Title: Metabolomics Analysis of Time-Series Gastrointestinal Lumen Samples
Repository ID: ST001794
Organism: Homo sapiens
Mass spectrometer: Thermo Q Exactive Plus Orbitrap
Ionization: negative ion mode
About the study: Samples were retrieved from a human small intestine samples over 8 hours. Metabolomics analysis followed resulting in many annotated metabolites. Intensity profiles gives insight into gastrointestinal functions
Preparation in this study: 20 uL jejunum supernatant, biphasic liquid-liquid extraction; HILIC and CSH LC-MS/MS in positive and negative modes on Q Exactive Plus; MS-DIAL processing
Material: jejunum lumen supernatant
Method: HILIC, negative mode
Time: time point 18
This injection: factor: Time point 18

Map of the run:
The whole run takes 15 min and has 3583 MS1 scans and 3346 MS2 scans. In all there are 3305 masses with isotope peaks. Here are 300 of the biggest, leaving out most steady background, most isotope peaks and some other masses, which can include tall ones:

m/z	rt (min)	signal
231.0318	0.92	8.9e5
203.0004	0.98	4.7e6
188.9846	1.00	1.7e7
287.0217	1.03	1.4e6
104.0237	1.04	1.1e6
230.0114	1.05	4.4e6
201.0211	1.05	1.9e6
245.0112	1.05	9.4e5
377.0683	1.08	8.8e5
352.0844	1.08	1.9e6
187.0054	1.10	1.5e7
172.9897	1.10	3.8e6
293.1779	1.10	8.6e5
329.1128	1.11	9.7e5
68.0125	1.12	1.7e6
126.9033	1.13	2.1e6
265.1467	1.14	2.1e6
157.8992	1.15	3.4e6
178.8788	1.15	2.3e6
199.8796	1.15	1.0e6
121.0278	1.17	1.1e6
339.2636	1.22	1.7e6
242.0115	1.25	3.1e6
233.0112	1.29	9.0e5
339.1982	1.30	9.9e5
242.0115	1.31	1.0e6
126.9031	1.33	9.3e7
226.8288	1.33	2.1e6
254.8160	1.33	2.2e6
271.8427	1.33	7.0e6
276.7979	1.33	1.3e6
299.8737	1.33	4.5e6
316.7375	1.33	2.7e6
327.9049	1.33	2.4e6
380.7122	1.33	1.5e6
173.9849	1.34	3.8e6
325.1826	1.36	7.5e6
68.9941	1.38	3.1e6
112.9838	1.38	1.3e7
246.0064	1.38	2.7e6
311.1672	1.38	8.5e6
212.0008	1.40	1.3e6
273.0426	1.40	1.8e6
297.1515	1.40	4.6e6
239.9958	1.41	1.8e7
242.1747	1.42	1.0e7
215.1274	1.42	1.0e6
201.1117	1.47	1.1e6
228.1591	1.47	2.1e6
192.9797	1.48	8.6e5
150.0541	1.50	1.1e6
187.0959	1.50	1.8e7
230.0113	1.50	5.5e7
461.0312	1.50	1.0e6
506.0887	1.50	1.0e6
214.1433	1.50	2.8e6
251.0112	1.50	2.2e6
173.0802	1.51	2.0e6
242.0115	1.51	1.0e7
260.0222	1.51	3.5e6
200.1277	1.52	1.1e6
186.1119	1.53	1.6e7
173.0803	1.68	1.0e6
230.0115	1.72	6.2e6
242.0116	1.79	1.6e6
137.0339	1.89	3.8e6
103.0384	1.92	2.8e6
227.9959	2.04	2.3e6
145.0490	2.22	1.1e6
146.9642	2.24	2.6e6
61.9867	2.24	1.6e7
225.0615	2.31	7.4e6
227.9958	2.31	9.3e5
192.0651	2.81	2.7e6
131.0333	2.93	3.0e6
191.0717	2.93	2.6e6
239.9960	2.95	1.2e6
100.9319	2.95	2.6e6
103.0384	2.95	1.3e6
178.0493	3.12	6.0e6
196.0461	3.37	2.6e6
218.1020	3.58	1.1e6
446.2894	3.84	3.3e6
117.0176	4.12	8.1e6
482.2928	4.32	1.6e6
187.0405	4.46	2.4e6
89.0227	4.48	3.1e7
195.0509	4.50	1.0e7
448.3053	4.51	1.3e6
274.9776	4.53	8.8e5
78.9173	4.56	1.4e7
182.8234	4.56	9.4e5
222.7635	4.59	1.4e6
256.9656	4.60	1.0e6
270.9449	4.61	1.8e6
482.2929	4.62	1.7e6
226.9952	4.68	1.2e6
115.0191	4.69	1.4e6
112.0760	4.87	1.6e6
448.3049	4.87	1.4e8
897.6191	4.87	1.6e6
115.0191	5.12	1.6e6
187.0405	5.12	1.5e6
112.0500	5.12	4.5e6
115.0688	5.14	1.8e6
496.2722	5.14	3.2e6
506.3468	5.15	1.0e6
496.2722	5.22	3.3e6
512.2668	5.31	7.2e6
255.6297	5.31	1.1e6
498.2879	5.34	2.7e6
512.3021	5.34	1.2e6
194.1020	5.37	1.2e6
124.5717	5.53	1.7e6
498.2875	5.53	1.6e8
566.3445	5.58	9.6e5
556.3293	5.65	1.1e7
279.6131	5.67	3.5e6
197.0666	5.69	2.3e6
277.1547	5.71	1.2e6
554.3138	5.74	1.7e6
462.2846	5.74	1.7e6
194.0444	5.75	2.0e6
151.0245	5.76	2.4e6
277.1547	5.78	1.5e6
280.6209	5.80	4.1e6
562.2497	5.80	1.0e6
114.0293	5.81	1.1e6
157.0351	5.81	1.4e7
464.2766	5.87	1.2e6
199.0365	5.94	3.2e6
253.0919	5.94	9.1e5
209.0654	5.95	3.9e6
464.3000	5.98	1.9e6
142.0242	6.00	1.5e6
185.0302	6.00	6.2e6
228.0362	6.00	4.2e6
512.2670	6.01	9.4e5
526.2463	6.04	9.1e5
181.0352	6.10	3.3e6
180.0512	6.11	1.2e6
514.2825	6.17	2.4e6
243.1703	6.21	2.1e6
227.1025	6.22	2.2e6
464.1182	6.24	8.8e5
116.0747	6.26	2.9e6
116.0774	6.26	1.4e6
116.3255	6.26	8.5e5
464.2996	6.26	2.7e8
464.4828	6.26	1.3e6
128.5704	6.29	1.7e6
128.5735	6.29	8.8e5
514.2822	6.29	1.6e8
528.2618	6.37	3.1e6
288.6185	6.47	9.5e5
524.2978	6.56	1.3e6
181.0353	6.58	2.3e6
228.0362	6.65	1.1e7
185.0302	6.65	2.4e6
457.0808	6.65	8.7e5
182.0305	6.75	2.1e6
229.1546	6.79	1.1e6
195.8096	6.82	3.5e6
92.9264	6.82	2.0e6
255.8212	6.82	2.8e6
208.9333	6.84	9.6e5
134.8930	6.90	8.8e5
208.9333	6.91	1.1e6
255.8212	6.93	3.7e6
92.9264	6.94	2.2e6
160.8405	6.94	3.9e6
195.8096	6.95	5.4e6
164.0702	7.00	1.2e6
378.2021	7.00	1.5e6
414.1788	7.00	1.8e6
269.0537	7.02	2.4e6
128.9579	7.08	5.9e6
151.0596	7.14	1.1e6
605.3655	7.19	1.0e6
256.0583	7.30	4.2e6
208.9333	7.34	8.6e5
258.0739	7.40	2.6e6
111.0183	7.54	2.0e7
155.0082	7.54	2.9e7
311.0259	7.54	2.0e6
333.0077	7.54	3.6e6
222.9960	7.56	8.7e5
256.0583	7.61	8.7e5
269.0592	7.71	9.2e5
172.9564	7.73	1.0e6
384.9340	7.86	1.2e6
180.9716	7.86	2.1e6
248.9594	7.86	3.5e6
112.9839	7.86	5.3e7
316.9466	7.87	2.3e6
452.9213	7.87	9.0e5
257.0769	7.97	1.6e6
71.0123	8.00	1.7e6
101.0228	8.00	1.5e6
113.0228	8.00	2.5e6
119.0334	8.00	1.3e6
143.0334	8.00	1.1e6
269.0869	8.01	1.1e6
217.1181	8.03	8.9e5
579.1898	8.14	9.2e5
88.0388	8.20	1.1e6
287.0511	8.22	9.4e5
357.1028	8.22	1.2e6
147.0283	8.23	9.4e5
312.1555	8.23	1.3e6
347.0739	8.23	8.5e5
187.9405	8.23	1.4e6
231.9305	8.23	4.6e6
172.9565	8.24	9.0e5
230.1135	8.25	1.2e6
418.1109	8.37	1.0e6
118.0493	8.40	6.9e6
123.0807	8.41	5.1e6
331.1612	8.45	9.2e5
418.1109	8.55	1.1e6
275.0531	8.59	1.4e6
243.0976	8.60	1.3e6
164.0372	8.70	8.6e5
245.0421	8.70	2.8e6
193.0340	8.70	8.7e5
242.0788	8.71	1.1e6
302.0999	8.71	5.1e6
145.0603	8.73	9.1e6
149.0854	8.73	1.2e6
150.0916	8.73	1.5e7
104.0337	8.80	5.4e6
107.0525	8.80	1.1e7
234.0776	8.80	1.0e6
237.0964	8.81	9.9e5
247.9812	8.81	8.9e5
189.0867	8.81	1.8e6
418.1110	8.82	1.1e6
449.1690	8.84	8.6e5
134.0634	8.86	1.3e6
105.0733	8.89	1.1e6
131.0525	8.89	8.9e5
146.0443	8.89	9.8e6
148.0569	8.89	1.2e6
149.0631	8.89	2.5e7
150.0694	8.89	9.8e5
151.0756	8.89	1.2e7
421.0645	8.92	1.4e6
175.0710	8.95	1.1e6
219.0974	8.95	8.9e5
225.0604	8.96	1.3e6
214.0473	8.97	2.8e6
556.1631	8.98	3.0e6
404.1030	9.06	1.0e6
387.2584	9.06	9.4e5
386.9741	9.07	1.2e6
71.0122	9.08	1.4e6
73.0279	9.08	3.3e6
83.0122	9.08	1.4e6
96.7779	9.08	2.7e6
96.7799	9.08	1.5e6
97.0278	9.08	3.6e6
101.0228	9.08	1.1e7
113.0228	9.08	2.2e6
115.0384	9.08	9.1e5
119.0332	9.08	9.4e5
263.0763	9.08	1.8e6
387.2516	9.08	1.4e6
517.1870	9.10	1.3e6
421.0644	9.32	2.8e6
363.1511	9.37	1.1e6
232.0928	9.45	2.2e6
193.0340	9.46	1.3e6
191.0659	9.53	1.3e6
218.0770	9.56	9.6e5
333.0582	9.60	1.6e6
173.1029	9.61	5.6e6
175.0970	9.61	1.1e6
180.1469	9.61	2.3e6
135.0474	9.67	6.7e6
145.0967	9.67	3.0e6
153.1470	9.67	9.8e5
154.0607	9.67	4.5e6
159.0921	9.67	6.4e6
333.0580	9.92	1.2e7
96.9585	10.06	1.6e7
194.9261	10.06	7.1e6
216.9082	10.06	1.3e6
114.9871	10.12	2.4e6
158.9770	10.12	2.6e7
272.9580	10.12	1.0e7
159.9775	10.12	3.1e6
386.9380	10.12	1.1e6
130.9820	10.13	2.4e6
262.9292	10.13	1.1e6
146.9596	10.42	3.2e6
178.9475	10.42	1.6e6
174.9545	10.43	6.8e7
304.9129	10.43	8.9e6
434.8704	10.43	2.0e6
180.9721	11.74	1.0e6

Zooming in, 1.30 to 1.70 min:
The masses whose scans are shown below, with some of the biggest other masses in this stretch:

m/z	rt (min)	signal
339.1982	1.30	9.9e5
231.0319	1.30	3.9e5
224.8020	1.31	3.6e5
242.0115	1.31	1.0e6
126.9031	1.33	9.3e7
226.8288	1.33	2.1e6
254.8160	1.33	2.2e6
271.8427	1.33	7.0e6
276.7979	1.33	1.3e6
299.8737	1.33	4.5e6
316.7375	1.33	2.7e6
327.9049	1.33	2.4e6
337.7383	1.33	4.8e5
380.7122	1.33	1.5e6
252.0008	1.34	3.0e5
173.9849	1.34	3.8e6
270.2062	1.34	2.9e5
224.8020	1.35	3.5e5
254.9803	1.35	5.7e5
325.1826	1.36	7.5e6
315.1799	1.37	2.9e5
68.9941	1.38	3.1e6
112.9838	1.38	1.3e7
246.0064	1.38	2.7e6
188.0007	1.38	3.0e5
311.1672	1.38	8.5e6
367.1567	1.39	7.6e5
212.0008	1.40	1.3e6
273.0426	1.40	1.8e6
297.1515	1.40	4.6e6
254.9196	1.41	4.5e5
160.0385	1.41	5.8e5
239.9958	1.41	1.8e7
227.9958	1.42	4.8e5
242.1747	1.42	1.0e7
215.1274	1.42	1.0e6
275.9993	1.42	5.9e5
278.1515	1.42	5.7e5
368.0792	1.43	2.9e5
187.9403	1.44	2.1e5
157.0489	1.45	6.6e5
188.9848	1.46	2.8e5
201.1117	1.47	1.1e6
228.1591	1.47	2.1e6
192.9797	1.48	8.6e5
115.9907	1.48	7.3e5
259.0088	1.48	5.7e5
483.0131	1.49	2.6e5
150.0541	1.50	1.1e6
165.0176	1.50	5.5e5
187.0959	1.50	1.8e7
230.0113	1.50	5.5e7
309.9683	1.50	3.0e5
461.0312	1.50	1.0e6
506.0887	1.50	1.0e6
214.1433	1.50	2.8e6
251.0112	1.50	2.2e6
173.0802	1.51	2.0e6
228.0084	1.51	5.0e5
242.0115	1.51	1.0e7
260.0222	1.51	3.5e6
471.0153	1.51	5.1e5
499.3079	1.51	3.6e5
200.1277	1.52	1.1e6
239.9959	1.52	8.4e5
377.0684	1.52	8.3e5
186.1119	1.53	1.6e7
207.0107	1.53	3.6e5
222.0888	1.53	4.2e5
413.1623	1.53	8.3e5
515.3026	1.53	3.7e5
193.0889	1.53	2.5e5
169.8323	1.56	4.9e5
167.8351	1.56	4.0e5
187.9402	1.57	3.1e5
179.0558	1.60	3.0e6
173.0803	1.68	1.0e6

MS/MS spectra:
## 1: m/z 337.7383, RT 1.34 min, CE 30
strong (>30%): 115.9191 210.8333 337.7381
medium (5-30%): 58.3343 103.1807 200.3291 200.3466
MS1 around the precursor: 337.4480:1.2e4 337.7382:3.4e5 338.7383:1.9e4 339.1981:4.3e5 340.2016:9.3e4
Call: Reads as inorganic or metal-containing ion. This scan alone may not settle the call.

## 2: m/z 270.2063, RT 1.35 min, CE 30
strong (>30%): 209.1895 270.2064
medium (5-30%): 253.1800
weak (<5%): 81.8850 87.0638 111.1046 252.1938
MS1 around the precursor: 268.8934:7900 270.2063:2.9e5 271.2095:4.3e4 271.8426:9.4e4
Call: Likely formula C15H29NO3 ([M-H]-, ion C15H28NO3-).
Assigned peaks:
270.2064 C15H28NO3- (precursor)
252.1938 C15H26NO2-
209.1895 C14H25O-
Ranked candidates for C15H29NO3 [M-H]-:
15-amino-15-oxopentadecanoic acid, NC(=O)CCCCCCCCCCCCCC(=O)O (in silico): 0.20
something else: 0.80

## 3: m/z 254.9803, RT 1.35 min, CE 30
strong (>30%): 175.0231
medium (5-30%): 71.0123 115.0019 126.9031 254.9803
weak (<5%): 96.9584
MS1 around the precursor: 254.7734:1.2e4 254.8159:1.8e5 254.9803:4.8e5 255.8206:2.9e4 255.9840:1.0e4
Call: Likely formula C6H8O9S ([M-H]-, ion C6H7O9S-).
Assigned peaks:
254.9803 C6H7O9S- (precursor)
175.0231 C6H7O6-
115.0019 C4H3O4-
71.0123 C3H3O2-
Ranked candidates for C6H8O9S [M-H]-:
ascorbic acid 2-sulfate, O=C1OC(C(O)CO)C(O)=C1OS(=O)(=O)O: 0.24
Ascorbic acid 3-sulfate, O=C1OC(C(O)CO)C(OS(=O)(=O)O)=C1O: 0.08
something else: 0.68

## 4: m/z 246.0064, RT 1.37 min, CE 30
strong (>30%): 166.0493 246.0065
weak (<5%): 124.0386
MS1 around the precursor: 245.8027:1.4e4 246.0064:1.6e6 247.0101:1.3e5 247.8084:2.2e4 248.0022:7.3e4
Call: Likely formula C8H9NO6S ([M-H]-, ion C8H8NO6S-).
Assigned peaks:
246.0065 C8H8NO6S- (precursor)
166.0493 C8H8NO3-

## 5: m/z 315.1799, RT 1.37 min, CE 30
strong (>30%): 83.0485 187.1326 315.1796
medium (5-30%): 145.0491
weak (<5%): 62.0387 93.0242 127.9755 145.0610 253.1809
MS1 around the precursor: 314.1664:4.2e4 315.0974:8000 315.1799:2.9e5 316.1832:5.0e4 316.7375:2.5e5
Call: Likely formula C16H28O6 ([M-H]-, ion C16H27O6-).
Assigned peaks:
315.1796 C16H27O6- (precursor)
187.1326 C10H19O3-
145.0491 C6H9O4-
83.0485 C5H7O-
Ranked candidates for C16H28O6 [M-H]-:
O=C(O)CCCCCCCCCOC(=O)CCCCC(=O)O (in silico): 0.16
something else: 0.84

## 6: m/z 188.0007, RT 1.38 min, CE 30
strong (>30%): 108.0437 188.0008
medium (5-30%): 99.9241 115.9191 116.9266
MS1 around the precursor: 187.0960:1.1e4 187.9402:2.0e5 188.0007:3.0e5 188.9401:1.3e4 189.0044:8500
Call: Likely formula C6H7NO4S ([M-H]-, ion C6H6NO4S-).
Assigned peaks:
188.0008 C6H6NO4S- (precursor)
108.0437 C6H6NO-
Ranked candidates for C6H7NO4S [M-H]-:
(3-aminophenyl) hydrogen sulfate, Nc1cccc(OS(=O)(=O)O)c1: 0.06
Cc1ccc(OS(=O)(=O)O)cn1 (in silico): 0.04
4-aminophenyl hydrogen sulfate, Nc1ccc(OS(=O)(=O)O)cc1: 0.04
something else: 0.86

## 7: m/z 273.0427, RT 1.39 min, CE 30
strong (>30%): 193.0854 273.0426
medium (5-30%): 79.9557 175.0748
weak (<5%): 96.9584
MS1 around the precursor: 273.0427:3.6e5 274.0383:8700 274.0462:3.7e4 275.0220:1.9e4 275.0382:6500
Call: Likely formula C11H14O6S ([M-H]-, ion C11H13O6S-).
Assigned peaks:
273.0426 C11H13O6S- (precursor)
193.0854 C11H13O3-
175.0748 C11H11O2-
96.9584 HO4S-
Ranked candidates for C11H14O6S [M-H]-:
[4-(4-hydroxybut-1-enyl)-2-methoxyphenyl] hydrogen sulfate, COc1cc(C=CCCO)ccc1OS(=O)(=O)O: 0.11
COc1cc(C=CC(C)O)ccc1OS(=O)(=O)O (in silico): 0.06
something else: 0.83

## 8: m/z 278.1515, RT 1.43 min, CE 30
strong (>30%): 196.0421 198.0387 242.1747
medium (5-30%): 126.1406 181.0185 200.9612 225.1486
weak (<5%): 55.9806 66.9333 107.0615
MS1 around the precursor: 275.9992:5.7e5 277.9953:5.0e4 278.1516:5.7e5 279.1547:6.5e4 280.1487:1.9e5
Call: Best ion formula, uncertain: C13H25ClNO3-. This scan alone may not settle the call.
Assigned peaks:
242.1747 C13H24NO3-
107.0615 C5H12Cl-

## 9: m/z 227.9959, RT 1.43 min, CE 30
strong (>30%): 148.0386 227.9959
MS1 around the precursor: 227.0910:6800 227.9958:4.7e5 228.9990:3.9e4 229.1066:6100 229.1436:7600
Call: Likely formula C8H7NO5S ([M-H]-, ion C8H6NO5S-).
Assigned peaks:
227.9959 C8H6NO5S- (precursor)
148.0386 C8H6NO2-
Ranked candidates for C8H7NO5S [M-H]-:
Cc1nc2cc(S(=O)(=O)O)c(O)cc2o1 (in silico): 0.09
(5-hydroxy-1H-indol-6-yl) hydrogen sulfate, O=S(=O)(O)Oc1cc2[nH]ccc2cc1O: 0.05
O=C1Cc2ccc(OS(=O)(=O)O)cc2N1 (in silico): 0.03
something else: 0.83

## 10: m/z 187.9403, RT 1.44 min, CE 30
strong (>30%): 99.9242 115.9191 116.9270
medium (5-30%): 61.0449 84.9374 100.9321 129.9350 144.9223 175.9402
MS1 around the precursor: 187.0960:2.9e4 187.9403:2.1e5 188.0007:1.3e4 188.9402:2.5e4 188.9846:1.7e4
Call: Reads as inorganic or metal-containing ion.

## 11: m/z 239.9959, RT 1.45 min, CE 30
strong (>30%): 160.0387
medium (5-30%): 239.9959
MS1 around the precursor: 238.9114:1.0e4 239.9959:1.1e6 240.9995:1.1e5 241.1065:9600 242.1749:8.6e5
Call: Likely formula C9H7NO5S ([M-H]-, ion C9H6NO5S-). This scan alone may not settle the call.
Assigned peaks:
239.9959 C9H6NO5S- (precursor)
160.0387 C9H6NO2-

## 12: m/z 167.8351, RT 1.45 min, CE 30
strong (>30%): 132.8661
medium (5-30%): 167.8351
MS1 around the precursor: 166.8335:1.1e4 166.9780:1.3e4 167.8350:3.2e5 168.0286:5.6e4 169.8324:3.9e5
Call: Reads as inorganic or metal-containing ion.

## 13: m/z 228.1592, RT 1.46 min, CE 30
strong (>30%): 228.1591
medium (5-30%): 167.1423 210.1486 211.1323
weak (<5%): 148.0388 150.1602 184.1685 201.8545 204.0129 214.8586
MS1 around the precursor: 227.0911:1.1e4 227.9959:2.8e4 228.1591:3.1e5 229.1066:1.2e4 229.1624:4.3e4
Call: Likely formula C12H23NO3 ([M-H]-, ion C12H22NO3-). Class: Fatty Acyls.
Assigned peaks:
228.1591 C12H22NO3- (precursor)
211.1323 C12H19O3-
210.1486 C12H20NO2-
184.1685 C11H22NO-
167.1423 C11H19O-
Ranked candidates for C12H23NO3 [M-H]-:
12-amino-12-oxododecanoic acid, NC(=O)CCCCCCCCCCC(=O)O (in silico): 0.12
something else: 0.88

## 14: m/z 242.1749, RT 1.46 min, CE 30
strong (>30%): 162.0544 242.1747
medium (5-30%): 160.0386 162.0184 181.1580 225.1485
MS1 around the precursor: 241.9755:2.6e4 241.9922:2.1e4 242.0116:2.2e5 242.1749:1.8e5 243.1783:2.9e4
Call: Likely formula C13H25NO3 ([M-H]-, ion C13H24NO3-). The spectrum may be mixed.

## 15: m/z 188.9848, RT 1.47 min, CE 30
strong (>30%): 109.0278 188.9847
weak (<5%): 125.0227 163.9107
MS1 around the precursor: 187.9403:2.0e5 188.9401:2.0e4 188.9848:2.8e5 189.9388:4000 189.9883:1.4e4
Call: Best ion formula, uncertain: C6H5O5S-.
Assigned peaks:
188.9847 C6H5O5S- (precursor)
125.0227 C6H5O3-
109.0278 C6H5O2-

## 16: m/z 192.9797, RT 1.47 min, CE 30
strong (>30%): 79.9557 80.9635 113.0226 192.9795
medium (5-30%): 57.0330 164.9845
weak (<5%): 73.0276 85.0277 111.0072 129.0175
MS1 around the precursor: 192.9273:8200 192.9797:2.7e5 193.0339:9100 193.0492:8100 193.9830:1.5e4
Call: Likely formula C5H6O6S ([M-H]-, ion C5H5O6S-).
Assigned peaks:
192.9795 C5H5O6S- (precursor)
164.9845 C4H5O5S-
113.0226 C5H5O3-
80.9635 HO3S-
57.0330 C3H5O-

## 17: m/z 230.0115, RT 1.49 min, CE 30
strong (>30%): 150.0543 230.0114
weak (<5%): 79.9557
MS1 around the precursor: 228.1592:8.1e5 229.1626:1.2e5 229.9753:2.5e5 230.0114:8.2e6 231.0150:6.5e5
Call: Best structure, with high confidence: Paracetamol sulfate, CC(=O)Nc1ccc(OS(=O)(=O)O)cc1 (C8H9NO5S, [M-H]-).
Assigned peaks:
230.0114 C8H8NO5S- (precursor)
150.0543 C8H8NO2- from *Oc1ccc(NC(C)=O)cc1
Ranked candidates for C8H9NO5S [M-H]-:
Paracetamol sulfate, CC(=O)Nc1ccc(OS(=O)(=O)O)cc1: 0.96
something else: 0.04

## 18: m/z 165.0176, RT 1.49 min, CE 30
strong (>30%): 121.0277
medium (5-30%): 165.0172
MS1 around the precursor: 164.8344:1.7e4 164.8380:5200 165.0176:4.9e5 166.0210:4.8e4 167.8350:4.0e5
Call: Likely formula C8H6O4 ([M-H]-, ion C8H5O4-).
Assigned peaks:
165.0172 C8H5O4- (precursor)
121.0277 C7H5O2-

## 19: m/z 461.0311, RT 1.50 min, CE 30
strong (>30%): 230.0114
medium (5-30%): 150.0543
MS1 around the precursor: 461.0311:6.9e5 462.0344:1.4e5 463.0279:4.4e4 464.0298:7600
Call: Appears at about the same time as scan 17, and the two masses fit one molecule, C8H9NO5S, as [M-H]- there and [2M-H]- here. The ion is then C16H17N2O10S2-.
Assigned peaks:
150.0543 C8H8NO2-

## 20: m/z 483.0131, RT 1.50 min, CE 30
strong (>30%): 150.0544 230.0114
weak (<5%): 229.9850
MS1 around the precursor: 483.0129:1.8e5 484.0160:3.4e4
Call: Elutes with scan 17, and together they fit one molecule, C8H9NO5S, as [M-H]- there and [2M+Na-2H]- here. The ion is then C16H16N2NaO10S2-.
Assigned peaks:
150.0544 C8H8NO2-

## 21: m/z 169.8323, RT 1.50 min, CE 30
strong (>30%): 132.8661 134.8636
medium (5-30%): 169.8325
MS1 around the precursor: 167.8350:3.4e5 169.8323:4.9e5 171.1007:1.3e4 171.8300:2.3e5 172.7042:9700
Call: Reads as inorganic or metal-containing ion. This scan alone may not settle the call.

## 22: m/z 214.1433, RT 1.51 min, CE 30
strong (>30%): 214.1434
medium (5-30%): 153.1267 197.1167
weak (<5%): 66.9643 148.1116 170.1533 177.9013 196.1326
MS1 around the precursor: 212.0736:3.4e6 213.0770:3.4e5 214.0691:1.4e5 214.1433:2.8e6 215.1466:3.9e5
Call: Likely formula C11H21NO3 ([M-H]-, ion C11H20NO3-). Class: Fatty Acyls.
Assigned peaks:
214.1434 C11H20NO3- (precursor)
197.1167 C11H17O3-
196.1326 C11H18NO2-
170.1533 C10H20NO-
153.1267 C10H17O-
148.1116 C10H14N-
Ranked candidates for C11H21NO3 [M-H]-:
11-amino-11-oxoundecanoic acid, NC(=O)CCCCCCCCCC(=O)O (in silico): 0.15
something else: 0.85

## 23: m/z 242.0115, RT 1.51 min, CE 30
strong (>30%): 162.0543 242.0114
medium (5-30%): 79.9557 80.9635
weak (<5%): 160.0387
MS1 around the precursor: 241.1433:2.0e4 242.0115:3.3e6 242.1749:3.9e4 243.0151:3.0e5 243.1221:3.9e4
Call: Likely formula C9H9NO5S ([M-H]-, ion C9H8NO5S-). Class: Organic sulfuric acids and derivatives.
Assigned peaks:
242.0114 C9H8NO5S- (precursor)
162.0543 C9H8NO2-
80.9635 HO3S-

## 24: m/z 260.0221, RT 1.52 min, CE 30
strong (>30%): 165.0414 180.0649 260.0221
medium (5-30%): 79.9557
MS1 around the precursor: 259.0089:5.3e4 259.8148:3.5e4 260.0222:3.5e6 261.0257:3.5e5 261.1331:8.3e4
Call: Likely formula C9H11NO6S ([M-H]-, ion C9H10NO6S-).
Assigned peaks:
260.0221 C9H10NO6S- (precursor)
180.0649 C9H10NO3-
165.0414 C8H7NO3-•
Ranked candidates for C9H11NO6S [M-H]-:
(4-acetamido-2-methoxyphenyl) hydrogen sulfate, COc1cc(NC(C)=O)ccc1OS(=O)(=O)O: 0.33
something else: 0.67

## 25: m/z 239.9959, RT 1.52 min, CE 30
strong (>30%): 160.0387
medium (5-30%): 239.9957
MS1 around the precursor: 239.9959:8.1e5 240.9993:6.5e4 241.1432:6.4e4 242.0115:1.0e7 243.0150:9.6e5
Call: Likely formula C9H7NO5S ([M-H]-, ion C9H6NO5S-). This scan alone may not settle the call.
Assigned peaks:
239.9957 C9H6NO5S- (precursor)
160.0387 C9H6NO2-

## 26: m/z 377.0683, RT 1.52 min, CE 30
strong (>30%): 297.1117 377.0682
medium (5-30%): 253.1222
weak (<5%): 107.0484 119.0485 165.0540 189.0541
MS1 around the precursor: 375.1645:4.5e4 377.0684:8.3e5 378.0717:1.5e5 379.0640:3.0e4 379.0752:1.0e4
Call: Likely formula C18H18O7S ([M-H]-, ion C18H17O7S-).
Assigned peaks:
377.0682 C18H17O7S- (precursor)
297.1117 C18H17O4-
253.1222 C17H17O2-
189.0541 C11H9O3-
Ranked candidates for C18H18O7S [M-H]-:
Enterolactone 3''-sulfate, O=C1OCC(Cc2cccc(OS(=O)(=O)O)c2)C1Cc1cccc(O)c1: 0.27
Enterolactone 3'-sulfate, O=C1OCC(Cc2cccc(O)c2)C1Cc1cccc(OS(=O)(=O)O)c1: 0.27
something else: 0.46

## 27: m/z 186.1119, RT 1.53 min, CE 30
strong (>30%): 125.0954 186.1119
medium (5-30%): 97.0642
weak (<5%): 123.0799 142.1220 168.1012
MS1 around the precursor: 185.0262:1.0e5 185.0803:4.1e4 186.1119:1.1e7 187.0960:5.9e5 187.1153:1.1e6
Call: Ion formula C9H16NO3-; adduct and structure open.
Assigned peaks:
186.1119 C9H16NO3- (precursor)
142.1220 C8H16NO-
125.0954 C8H13O-
97.0642 C6H9O-

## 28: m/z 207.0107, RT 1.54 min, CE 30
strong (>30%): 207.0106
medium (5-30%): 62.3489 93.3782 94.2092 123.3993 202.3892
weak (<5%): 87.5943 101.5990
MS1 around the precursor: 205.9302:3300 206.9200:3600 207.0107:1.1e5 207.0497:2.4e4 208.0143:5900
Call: Ion formula C10H7O3S-; adduct and structure open. This scan alone may not settle the call.

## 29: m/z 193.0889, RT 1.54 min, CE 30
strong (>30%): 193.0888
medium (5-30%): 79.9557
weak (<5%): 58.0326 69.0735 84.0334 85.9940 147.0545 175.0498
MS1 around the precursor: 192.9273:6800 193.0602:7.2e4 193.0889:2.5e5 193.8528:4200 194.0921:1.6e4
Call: Ranked ion formulas (unconfirmed): C8H17O3S-, score 0.37. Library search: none.

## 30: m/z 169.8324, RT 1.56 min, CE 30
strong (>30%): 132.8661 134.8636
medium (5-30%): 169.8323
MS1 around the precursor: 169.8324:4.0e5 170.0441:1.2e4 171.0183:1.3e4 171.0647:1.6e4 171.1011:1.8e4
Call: Reads as inorganic or metal-containing ion. This scan alone may not settle the call.

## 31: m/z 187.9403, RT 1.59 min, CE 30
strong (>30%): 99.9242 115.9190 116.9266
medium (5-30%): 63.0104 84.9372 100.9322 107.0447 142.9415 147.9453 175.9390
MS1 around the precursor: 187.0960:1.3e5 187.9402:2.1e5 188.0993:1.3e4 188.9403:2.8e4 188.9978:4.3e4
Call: Reads as inorganic or metal-containing ion.

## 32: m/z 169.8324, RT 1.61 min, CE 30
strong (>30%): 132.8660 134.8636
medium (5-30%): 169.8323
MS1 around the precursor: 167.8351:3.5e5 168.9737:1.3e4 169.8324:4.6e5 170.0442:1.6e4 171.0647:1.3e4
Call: Reads as inorganic or metal-containing ion. This scan alone may not settle the call.

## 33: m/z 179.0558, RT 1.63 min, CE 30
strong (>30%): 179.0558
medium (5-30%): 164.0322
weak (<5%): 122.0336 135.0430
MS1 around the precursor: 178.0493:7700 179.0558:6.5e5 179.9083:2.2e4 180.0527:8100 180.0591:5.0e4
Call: Likely formula C7H8N4O2 ([M-H]-, ion C7H7N4O2-).
Assigned peaks:
179.0558 C7H7N4O2- (precursor)
164.0322 C6H4N4O2-•
122.0336 C5H4N3O-
Ranked candidates for C7H8N4O2 [M-H]-:
Theophylline, Cn1c(=O)c2[nH]cnc2n(C)c1=O: 0.23
1,9-dimethyl-7H-purine-6,8-dione, Cn1cnc2c([nH]c(=O)n2C)c1=O: 0.08
Paraxanthine, Cn1c(O)nc2ncn(C)c2c1=O: 0.06
1,7-dimethyl-9H-purine-6,8-dione, Cn1cnc2[nH]c(=O)n(C)c2c1=O: 0.04
something else: 0.59

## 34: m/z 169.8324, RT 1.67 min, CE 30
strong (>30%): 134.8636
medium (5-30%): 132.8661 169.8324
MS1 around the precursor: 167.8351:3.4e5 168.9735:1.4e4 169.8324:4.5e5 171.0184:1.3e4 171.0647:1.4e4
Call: Reads as inorganic or metal-containing ion. This scan alone may not settle the call.

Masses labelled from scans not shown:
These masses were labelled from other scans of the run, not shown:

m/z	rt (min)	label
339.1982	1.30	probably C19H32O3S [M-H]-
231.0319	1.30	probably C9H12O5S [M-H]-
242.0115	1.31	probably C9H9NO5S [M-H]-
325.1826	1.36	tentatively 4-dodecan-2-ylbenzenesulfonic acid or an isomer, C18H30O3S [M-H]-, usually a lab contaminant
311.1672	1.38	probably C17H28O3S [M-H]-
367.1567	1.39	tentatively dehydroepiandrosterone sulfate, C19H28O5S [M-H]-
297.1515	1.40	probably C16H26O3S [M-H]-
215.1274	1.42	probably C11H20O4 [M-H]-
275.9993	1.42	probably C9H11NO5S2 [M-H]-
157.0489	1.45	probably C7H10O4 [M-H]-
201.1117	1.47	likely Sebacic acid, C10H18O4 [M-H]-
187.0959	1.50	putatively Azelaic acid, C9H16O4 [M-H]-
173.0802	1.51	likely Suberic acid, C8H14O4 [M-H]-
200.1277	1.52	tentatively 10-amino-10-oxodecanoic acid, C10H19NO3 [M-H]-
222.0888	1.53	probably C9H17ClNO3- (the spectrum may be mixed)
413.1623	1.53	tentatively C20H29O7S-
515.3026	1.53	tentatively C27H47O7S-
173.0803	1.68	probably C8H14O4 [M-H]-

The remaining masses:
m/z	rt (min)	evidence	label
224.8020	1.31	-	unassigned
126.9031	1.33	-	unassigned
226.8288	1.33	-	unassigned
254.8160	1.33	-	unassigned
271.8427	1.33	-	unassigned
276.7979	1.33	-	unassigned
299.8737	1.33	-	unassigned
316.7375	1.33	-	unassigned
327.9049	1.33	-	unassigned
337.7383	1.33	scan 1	probably an inorganic or metal-containing ion
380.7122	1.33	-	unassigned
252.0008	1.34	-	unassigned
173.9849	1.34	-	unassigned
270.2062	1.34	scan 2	probably C15H29NO3 [M-H]-
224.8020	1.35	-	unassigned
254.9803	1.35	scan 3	probably C6H8O9S [M-H]-
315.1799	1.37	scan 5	probably C16H28O6 [M-H]-
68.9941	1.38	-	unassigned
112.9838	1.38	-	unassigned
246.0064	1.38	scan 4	probably C8H9NO6S [M-H]-
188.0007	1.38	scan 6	probably C6H7NO4S [M-H]-
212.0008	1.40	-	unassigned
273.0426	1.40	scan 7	probably C11H14O6S [M-H]-
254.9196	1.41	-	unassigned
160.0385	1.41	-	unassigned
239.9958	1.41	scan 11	probably C9H7NO5S [M-H]-
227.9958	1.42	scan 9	probably C8H7NO5S [M-H]-
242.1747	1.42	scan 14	probably C13H25NO3 [M-H]- (the spectrum may be mixed)
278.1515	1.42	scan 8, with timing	probably [M+Cl]- of the molecule that gives 242.1747 (C13H25NO3)
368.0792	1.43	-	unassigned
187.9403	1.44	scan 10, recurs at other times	probably an inorganic or metal-containing ion (perhaps background, or a peak's tail)
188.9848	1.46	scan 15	tentatively C6H5O5S-
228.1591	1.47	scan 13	probably C12H23NO3 [M-H]-
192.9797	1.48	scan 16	probably C5H6O6S [M-H]-
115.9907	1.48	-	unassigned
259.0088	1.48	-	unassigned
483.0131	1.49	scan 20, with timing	probably [2M+Na-2H]- of the molecule that gives 230.0113 (Paracetamol sulfate)
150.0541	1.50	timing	probably an in-source fragment of the molecule that gives 230.0113 (Paracetamol sulfate)
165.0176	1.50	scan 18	probably C8H6O4 [M-H]-
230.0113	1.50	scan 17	Paracetamol sulfate, C8H9NO5S [M-H]-
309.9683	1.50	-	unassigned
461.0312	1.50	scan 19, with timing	probably [2M-H]- of the molecule that gives 230.0113 (Paracetamol sulfate)
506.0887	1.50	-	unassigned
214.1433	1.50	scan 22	probably C11H21NO3 [M-H]-
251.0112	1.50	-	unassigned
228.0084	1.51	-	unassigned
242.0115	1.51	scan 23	probably C9H9NO5S [M-H]-
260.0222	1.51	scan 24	probably C9H11NO6S [M-H]-
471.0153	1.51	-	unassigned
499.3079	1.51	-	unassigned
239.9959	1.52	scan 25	probably C9H7NO5S [M-H]-
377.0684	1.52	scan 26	probably C18H18O7S [M-H]-
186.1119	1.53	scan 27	C9H16NO3-
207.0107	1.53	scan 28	probably C10H7O3S-
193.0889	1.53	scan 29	unassigned
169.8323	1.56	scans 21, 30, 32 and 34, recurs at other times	probably an inorganic or metal-containing ion (perhaps background, or a peak's tail)
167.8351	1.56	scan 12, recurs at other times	probably an inorganic or metal-containing ion (perhaps background, or a peak's tail)
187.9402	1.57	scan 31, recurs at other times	probably an inorganic or metal-containing ion (perhaps background, or a peak's tail)
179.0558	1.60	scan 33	probably C7H8N4O2 [M-H]-

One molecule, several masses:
- At 1.42 min, 2 masses probably come from one molecule, C13H25NO3: 242.1747 [M-H]- and 278.1515 [M+Cl]-.
- At 1.50 min, 4 masses probably come from one molecule, Paracetamol sulfate (C8H9NO5S): 230.0113 [M-H]-, 461.0312 [2M-H]-, 483.0131 [2M+Na-2H]- and 150.0541 fragment.